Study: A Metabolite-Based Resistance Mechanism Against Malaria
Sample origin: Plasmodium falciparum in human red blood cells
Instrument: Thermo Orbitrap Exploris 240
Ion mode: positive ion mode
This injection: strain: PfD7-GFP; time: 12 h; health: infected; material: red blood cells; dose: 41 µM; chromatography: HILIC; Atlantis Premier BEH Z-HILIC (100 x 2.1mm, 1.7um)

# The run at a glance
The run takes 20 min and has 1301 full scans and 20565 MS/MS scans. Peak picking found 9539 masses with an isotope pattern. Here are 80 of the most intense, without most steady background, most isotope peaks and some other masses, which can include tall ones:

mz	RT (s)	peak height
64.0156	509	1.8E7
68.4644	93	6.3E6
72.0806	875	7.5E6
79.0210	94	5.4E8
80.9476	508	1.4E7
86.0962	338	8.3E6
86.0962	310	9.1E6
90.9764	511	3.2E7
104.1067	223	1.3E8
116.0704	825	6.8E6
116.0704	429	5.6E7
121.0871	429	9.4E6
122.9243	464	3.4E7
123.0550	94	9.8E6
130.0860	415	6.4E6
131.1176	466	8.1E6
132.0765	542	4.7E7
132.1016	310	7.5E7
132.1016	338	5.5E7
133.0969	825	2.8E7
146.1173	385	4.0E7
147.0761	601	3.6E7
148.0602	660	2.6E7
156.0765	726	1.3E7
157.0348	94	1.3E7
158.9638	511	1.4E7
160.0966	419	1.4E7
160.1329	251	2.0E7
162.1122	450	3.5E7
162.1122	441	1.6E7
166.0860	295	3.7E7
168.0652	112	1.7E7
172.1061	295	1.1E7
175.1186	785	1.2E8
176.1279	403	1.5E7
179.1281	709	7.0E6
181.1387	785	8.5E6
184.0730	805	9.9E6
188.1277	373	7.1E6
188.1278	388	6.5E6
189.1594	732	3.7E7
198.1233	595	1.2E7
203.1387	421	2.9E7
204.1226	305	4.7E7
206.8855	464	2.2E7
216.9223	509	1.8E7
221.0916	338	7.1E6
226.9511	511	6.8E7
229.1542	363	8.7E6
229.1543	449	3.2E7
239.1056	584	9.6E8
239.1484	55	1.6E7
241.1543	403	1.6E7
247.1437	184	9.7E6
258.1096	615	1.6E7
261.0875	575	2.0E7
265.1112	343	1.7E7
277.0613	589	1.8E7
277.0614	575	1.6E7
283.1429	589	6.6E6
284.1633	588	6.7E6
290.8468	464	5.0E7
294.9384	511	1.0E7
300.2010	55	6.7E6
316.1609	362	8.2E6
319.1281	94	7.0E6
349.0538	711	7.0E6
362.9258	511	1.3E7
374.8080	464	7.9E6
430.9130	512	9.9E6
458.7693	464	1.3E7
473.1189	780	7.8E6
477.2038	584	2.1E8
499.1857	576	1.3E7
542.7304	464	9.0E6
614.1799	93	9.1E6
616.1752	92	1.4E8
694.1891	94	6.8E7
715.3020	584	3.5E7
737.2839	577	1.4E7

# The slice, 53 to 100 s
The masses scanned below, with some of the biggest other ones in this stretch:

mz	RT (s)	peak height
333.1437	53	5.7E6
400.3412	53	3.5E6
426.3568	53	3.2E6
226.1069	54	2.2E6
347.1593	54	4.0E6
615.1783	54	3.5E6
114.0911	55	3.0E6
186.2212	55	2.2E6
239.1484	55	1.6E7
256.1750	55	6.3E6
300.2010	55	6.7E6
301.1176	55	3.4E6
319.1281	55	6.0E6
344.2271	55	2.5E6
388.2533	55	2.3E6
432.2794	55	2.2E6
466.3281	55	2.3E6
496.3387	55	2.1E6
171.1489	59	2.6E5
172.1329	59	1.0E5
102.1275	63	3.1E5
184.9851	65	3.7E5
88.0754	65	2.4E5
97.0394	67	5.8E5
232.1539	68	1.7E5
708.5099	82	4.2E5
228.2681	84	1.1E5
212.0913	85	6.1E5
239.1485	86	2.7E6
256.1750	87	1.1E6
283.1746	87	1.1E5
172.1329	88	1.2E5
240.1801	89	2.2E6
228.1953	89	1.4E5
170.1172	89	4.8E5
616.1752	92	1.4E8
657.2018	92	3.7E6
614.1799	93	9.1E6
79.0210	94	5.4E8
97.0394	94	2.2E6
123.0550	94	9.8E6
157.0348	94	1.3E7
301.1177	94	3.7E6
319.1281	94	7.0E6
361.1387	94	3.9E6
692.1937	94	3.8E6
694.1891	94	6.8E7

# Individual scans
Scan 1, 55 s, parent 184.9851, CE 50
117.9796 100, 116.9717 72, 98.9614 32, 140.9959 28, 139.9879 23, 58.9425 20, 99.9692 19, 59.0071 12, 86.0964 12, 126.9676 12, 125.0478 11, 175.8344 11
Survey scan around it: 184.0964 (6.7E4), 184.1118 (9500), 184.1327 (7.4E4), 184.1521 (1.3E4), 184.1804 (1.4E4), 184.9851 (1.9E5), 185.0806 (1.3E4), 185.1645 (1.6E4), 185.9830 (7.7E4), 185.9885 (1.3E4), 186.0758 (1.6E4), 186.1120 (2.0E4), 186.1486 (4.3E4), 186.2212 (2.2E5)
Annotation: Likely inorganic or metal-containing ion. Confidence 0.80.

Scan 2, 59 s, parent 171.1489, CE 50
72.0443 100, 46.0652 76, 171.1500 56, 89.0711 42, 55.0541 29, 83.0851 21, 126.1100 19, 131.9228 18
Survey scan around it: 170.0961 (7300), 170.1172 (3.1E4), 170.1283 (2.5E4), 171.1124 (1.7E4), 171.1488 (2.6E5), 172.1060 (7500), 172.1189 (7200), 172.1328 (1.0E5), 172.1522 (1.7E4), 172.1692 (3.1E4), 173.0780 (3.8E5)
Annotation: Best structure, with high confidence: 3-Cyclohexyl-1,1-dimethylurea, CN(C)C(=O)NC1CCCCC1 (C9H18N2O, [M+H]+). Confidence 0.92. Likely class: Organic carbonic acids and derivatives.
Candidates for C9H18N2O [M+H]+, with the chance of each: 3-Cyclohexyl-1,1-dimethylurea, CN(C)C(=O)NC1CCCCC1 92%; other 8%
Fragment ions: 171.1500 = precursor; 89.0711 = C3H9N2O+ (loss of C6H10); 83.0851 = C6H11+ (*C1CCCCC1); 72.0443 = C3H6NO+ (loss of C6H13N); 55.0541 = C4H7+ (loss of C5H12N2O); 46.0652 = C2H8N+ (loss of C7H11NO)

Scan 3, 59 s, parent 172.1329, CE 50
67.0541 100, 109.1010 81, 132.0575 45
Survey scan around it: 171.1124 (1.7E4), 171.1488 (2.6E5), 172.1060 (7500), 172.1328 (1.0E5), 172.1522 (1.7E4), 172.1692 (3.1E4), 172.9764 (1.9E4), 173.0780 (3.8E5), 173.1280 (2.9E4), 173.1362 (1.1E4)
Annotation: The ion is C9H18NO2+. Confidence 1.00.
Fragment ions: 109.1010 = C8H13+ (loss of CH5NO2); 67.0541 = C5H7+ (loss of C4H11NO2)

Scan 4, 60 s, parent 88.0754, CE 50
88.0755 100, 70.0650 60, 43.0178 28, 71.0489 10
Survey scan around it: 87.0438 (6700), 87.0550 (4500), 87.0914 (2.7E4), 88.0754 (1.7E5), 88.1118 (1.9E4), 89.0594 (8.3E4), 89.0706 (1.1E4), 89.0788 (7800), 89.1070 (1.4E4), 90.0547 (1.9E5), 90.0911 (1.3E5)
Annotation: C4H10NO+; most likely C4H9NO as [M+H]+. No structure assigned. Confidence 0.95.
Candidates for C4H9NO [M+H]+, with the chance of each: 3-aminobutan-2-one, CC(=O)C(C)N 12%; 4-iminobutan-2-ol, CC(O)CC=N 3%; other 85%
Fragment ions: 88.0755 = precursor; 71.0489 = C4H7O+ (loss of NH3); 70.0650 = C4H8N+ (loss of H2O); 43.0178 = C2H3O+ (loss of C2H7N)

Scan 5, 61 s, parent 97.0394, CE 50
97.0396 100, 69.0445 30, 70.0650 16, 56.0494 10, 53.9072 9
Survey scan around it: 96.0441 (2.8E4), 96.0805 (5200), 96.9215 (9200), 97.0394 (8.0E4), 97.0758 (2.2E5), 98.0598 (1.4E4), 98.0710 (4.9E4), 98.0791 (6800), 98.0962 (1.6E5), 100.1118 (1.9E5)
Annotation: C4H5N2O+; most likely C4H4N2O as [M+H]+. No structure assigned. The spectrum may be mixed.

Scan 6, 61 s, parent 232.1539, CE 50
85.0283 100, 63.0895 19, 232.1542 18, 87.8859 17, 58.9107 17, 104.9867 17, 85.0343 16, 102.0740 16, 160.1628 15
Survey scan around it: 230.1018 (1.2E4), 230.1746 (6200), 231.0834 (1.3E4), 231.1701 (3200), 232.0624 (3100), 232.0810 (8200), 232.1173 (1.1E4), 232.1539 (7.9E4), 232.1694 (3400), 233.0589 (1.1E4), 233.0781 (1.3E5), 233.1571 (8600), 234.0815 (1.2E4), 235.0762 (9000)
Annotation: Best ion formula, uncertain: C11H22NO4+.

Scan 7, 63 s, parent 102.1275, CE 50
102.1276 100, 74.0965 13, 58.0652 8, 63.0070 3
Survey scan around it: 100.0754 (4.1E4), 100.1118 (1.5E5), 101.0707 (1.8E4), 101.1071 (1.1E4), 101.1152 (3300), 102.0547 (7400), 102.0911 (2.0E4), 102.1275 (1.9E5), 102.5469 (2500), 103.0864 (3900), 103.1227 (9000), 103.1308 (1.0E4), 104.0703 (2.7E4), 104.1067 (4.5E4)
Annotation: C6H16N+; most likely C6H15N as [M+H]+. No structure assigned. Confidence 0.84. Likely class: Organonitrogen compounds.
Candidates for C6H15N [M+H]+, with the chance of each: Triethylamine, CCN(CC)CC 42%; hexylamine, CCCCCCN 19%; other 39%
Fragment ions: 102.1276 = precursor; 74.0965 = C4H12N+ (loss of C2H4); 58.0652 = C3H8N+ (loss of C3H8)

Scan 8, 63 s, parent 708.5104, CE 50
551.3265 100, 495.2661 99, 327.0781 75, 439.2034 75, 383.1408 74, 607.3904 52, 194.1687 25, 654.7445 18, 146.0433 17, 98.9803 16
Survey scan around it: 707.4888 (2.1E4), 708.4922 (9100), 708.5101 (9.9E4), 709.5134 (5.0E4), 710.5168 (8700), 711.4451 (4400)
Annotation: Formula candidates: C44H71NO4P+ 0.40.

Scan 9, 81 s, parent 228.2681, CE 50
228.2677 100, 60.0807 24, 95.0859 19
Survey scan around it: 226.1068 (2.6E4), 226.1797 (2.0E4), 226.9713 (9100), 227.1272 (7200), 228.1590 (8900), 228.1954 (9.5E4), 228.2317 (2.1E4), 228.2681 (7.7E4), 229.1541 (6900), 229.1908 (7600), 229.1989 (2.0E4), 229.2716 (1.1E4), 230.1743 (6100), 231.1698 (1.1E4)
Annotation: The ion is C15H34N+. Confidence 1.00. Likely class: Organonitrogen compounds.
Fragment ions: 228.2677 = precursor; 60.0807 = C3H10N+ (loss of C12H24)

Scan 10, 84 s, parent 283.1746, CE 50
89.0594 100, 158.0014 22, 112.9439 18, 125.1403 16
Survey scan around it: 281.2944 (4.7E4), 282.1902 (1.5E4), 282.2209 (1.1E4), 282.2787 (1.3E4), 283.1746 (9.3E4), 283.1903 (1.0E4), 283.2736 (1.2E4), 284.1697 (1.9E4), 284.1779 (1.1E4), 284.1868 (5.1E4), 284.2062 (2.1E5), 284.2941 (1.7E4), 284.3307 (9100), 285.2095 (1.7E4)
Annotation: The ion is C12H27O7+. Confidence 1.00.
Fragment ions: 89.0594 = C4H9O2+ (loss of C8H18O5)

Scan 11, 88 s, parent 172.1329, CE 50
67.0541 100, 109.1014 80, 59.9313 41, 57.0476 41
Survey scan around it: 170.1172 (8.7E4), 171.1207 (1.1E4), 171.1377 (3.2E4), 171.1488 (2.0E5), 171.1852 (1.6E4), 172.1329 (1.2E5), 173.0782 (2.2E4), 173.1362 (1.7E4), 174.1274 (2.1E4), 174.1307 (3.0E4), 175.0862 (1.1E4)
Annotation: The ion is C9H18NO2+. Confidence 0.99.
Fragment ions: 109.1014 = C8H13+ (loss of CH5NO2); 67.0541 = C5H7+ (loss of C4H11NO2)

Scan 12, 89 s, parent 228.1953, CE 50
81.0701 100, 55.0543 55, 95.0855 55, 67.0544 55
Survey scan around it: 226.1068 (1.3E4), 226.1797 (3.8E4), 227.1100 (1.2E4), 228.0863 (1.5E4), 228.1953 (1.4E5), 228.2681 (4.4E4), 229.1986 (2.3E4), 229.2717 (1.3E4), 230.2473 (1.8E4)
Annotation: The ion is C13H26NO2+. Confidence 1.00.
Fragment ions: 95.0855 = C7H11+ (loss of C6H15NO2); 81.0701 = C6H9+ (loss of C7H17NO2); 67.0544 = C5H7+ (loss of C8H19NO2); 55.0543 = C4H7+ (loss of C9H19NO2)

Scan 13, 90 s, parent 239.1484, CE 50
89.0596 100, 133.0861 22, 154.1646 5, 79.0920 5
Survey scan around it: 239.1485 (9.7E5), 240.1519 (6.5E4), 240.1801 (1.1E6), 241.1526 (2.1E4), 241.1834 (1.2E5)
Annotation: Tentatively pentaethylene glycol, OCCOCCOCCOCCOCCO (C10H22O6, [M+H]+). Confidence 0.59.
Candidates for C10H22O6 [M+H]+, with the chance of each: pentaethylene glycol, OCCOCCOCCOCCOCCO 59%; other 41%
Fragment ions: 133.0861 = C6H13O3+ (loss of C4H10O3); 89.0596 = C4H9O2+ (loss of C6H14O4)

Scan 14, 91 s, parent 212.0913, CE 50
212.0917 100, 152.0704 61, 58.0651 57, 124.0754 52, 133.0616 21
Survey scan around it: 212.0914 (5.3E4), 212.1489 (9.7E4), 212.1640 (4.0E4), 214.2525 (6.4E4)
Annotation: The ion is C10H14NO4+. Confidence 1.00.
Fragment ions: 212.0917 = precursor; 152.0704 = C8H10NO2+ (loss of C2H4O2); 124.0754 = C7H10NO+ (loss of C3H4O3); 58.0651 = C3H8N+ (loss of C7H6O4)

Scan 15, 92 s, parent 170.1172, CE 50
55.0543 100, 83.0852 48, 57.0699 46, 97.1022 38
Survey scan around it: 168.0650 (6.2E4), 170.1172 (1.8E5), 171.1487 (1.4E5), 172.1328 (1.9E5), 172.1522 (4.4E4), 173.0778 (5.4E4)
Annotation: The ion is C9H16NO2+. Confidence 0.99.
Fragment ions: 83.0852 = C6H11+ (loss of C3H5NO2); 57.0699 = C4H9+ (loss of C5H7NO2); 55.0543 = C4H7+ (loss of C5H9NO2)

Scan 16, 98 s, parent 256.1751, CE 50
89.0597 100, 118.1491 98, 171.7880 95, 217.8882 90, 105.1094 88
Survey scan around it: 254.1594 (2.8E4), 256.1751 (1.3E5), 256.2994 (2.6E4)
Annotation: Elutes with scan 13, and together they fit one molecule, C10H22O6, as [M+H]+ there and [M+NH4]+ here. The ion is then C10H26NO6+.

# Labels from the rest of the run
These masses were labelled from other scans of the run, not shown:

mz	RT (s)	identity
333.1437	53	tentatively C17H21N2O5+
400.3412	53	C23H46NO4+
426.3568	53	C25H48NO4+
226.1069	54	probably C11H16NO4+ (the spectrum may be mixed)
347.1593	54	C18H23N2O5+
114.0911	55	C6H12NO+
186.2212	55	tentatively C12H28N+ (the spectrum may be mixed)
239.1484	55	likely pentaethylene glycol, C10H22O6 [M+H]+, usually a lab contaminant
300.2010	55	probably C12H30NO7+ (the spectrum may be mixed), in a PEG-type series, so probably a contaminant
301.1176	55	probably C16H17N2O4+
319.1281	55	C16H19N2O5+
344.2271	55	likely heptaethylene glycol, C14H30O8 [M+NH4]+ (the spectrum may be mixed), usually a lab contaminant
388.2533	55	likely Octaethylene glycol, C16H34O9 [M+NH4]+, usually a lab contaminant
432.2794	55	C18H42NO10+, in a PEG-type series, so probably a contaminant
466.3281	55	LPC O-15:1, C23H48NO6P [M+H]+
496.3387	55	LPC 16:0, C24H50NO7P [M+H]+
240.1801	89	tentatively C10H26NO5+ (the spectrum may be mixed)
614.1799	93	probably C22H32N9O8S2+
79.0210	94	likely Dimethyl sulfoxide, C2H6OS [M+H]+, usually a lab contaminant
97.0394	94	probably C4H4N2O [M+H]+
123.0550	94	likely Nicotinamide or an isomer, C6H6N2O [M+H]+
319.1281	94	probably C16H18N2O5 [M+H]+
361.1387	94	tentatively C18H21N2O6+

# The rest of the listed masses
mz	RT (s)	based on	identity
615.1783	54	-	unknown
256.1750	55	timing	probably [M+NH4]+ of the molecule that gives 239.1484 (likely pentaethylene glycol), usually a lab contaminant
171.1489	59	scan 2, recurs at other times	3-Cyclohexyl-1,1-dimethylurea, C9H18N2O [M+H]+ (perhaps background, or a peak's tail)
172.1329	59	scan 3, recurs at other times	C9H18NO2+ (perhaps background, or a peak's tail)
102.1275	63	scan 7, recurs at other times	probably C6H15N [M+H]+ (perhaps background, or a peak's tail)
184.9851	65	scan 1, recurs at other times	probably an inorganic or metal-containing ion (perhaps background, or a peak's tail)
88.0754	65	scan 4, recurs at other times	probably C4H9NO [M+H]+ (perhaps background, or a peak's tail)
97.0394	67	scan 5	probably C4H4N2O [M+H]+ (the spectrum may be mixed)
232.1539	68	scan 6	tentatively C11H22NO4+
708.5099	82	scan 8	unknown
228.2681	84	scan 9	C15H34N+
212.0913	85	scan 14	C10H14NO4+
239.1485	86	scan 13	tentatively pentaethylene glycol, C10H22O6 [M+H]+, usually a lab contaminant
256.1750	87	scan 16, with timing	probably [M+NH4]+ of the molecule that gives 239.1485 (tentatively pentaethylene glycol), usually a lab contaminant
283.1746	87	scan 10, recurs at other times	C12H27O7+ (perhaps background, or a peak's tail)
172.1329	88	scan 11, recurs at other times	C9H18NO2+ (perhaps background, or a peak's tail)
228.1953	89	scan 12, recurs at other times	C13H26NO2+ (perhaps background, or a peak's tail)
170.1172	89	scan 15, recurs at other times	C9H16NO2+ (perhaps background, or a peak's tail)
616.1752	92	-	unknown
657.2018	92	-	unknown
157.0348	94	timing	probably [2M+H]+ of the molecule that gives 79.0210 (likely Dimethyl sulfoxide), usually a lab contaminant
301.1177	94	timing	probably [M+H-H2O]+ of the molecule that gives 319.1281 (C16H18N2O5)
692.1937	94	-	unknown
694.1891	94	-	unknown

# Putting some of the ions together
- At 55 s, 2 masses probably come from one molecule, likely pentaethylene glycol (C10H22O6), usually a lab contaminant: 239.1484 [M+H]+ and 256.1750 [M+NH4]+.
- At 86 s, 2 masses probably come from one molecule, tentatively pentaethylene glycol (C10H22O6), usually a lab contaminant: 239.1485 [M+H]+ and 256.1750 [M+NH4]+.
- At 94 s, 2 masses probably come from one molecule, likely Dimethyl sulfoxide (C2H6OS), usually a lab contaminant: 79.0210 [M+H]+ and 157.0348 [2M+H]+.
- At 94 s, 2 masses probably come from one molecule, C16H18N2O5: 319.1281 [M+H]+ and 301.1177 [M+H-H2O]+.